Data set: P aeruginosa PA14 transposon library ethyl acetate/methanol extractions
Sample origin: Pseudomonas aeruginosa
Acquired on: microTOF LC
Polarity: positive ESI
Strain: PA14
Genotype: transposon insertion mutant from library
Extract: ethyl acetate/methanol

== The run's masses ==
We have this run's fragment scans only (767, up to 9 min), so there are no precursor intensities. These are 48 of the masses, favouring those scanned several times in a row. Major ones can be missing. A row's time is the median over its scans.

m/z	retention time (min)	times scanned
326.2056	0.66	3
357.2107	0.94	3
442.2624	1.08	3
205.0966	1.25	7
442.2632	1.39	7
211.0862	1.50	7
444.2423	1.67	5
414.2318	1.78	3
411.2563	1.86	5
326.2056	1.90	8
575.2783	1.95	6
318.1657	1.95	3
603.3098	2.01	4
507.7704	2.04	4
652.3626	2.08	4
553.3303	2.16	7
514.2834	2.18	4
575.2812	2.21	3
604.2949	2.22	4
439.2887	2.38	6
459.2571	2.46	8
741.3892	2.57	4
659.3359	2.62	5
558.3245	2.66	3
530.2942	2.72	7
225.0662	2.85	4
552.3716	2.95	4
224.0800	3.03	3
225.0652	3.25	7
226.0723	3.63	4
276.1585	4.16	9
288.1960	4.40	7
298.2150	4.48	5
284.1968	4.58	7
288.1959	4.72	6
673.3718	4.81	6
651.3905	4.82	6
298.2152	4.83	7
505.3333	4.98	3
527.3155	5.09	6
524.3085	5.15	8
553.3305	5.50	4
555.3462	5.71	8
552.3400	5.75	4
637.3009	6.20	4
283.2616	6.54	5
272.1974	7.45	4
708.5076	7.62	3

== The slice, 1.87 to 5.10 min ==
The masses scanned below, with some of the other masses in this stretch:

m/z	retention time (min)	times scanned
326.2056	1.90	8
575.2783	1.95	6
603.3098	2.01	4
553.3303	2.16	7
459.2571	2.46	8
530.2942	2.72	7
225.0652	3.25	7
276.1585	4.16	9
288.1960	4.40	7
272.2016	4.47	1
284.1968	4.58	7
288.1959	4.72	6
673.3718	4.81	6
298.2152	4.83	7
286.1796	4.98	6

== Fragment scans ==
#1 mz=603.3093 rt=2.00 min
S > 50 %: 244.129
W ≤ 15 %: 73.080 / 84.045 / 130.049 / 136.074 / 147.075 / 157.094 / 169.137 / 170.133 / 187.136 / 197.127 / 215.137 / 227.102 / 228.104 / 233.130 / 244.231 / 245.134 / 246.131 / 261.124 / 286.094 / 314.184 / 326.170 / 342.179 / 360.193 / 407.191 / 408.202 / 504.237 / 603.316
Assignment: Likely CC(C)C(N)C(=O)N1CCCC1C(=O)NC(Cc1ccc(O)cc1)C(=O)N1CCCC1C(=O)NC(CCC(N)=O)C(=O)O or a close isomer (C29H42N6O8, [M+H]+). Confidence 0.75. Class: Polypeptides.
Peaks:
- 603.316: precursor
- 504.237: C25H34N3O8+ (C4H9N3 lost)
- 244.129: C10H18N3O4+
- 228.104: C14H14NO2+

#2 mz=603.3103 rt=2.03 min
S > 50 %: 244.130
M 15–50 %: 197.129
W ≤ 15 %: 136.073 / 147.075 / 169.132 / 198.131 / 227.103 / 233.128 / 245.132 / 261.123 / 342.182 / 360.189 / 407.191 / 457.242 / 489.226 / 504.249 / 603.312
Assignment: Likely CC(C)C(N)C(=O)N1CCCC1C(=O)NC(Cc1ccc(O)cc1)C(=O)N1CCCC1C(=O)NC(CCC(N)=O)C(=O)O or a close isomer (C29H42N6O8, [M+H]+). Confidence 0.79. Class: Polypeptides.
Peaks:
- 603.312: precursor
- 504.249: C24H34N5O7+ (C5H9NO lost)
- 261.123: C14H17N2O3+
- 244.130: C10H18N3O4+
- 233.128: C13H17N2O2+
- 197.129: C10H17N2O2+

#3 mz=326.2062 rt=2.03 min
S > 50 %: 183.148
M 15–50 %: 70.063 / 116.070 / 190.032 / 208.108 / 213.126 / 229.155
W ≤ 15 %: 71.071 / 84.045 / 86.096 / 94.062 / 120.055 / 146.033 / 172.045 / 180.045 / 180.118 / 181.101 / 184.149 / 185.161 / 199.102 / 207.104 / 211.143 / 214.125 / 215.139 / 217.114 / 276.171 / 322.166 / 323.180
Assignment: Best ion formula, uncertain: C16H28N3O4+. This scan alone may not settle the call. Confidence 0.69.
Possible structures for C16H27N3O4 [M+H]+ (probability):
- Ile-Pro-Pro, CCC(C)C(N)C(=O)N1CCCC1C(=O)N1CCCC1C(=O)O (0.20)
- Leu-Pro-Pro, CC(C)CC(N)C(=O)N1CCCC1C(=O)N1CCCC1C(=O)O (0.19)
- other (0.61)
Peaks:
- 276.171: C15H22N3O2+
- 229.155: C11H21N2O3+ (C5H7NO lost)
- 215.139: C10H19N2O3+ (C6H9NO lost)
- 211.143: C11H19N2O2+ (C5H9NO2 lost)
- 208.108: C10H14N3O2+ (C6H14O2 lost)
- 183.148: C10H19N2O+ (C6H9NO3 lost)
- 181.101: C14H13+
- 116.070: C5H10NO2+
- 86.096: C5H12N+
- 84.045: C4H6NO+

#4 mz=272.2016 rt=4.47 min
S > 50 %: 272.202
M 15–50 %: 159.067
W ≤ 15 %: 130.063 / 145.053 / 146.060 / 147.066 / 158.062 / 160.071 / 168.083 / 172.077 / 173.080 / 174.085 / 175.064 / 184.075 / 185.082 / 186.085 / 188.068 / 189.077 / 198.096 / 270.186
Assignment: Likely formula C18H25NO ([M+H]+, ion C18H26NO+). Confidence 0.97. Class: Quinolines and derivatives.
Peaks:
- 272.202: precursor
- 172.077: C11H10NO+ (C7H16 lost)
- 130.063: C9H8N+ (C9H18O lost)

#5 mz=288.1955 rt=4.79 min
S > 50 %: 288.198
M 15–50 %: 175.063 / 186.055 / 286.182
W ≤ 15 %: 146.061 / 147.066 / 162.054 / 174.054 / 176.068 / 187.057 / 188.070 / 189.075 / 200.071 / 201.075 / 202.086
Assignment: Composition C18H26NO2+; not identified further. Confidence 1.00. Class: Quinolines and derivatives.
Peaks:
- 288.198: precursor
- 202.086: C12H12NO2+ (C6H14 lost)
- 188.070: C11H10NO2+ (C7H16 lost)
- 174.054: C10H8NO2+ (C8H18 lost)
- 146.061: C9H8NO+ (C9H18O lost)

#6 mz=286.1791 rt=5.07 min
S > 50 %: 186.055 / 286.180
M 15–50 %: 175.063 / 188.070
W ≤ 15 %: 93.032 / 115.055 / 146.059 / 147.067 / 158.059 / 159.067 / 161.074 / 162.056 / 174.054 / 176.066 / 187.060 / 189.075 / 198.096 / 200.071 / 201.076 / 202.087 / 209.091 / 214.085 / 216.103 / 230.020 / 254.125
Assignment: Likely formula C18H23NO2 ([M+H]+, ion C18H24NO2+). Confidence 0.95. Class: Quinolines and derivatives.
Possible structures for C18H23NO2 [M+H]+ (probability):
- 1-hydroxy-2-(non-1-en-1-yl)quinolin-4-one, CCCCCCCC=Cc1cc(=O)c2ccccc2n1O (0.31)
- CCCCCCCC=Cc1[nH]c2ccccc2c(=O)c1O (in silico) (0.12)
- other (0.57)
Peaks:
- 286.180: precursor
- 202.087: C12H12NO2+ (C6H12 lost)
- 200.071: C12H10NO2+ (C6H14 lost)
- 188.070: C11H10NO2+ (C7H14 lost)
- 186.055: C11H8NO2+ (C7H16 lost)
- 174.054: C10H8NO2+ (C8H16 lost)
- 146.059: C9H8NO+ (C9H16O lost)

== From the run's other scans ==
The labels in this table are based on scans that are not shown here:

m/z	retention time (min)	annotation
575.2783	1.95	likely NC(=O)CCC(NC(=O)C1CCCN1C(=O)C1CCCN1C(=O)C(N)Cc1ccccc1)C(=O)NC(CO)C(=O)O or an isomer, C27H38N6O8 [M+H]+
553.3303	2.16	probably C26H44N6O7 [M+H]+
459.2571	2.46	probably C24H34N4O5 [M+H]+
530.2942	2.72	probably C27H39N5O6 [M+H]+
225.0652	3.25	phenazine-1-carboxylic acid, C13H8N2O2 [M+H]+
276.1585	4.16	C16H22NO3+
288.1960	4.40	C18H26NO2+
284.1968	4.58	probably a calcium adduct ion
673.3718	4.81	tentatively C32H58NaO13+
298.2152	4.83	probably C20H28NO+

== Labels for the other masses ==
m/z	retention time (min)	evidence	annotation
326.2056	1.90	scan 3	tentatively C16H28N3O4+
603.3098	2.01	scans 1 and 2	likely CC(C)C(N)C(=O)N1CCCC1C(=O)NC(Cc1ccc(O)cc1)C(=O)N1CCCC1C(=O)NC(CCC(N)=O)C(=O)O or an isomer, C29H42N6O8 [M+H]+
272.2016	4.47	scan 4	probably C18H25NO [M+H]+
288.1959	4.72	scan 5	C18H26NO2+
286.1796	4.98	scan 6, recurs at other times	probably C18H23NO2 [M+H]+ (perhaps background, or a peak's tail)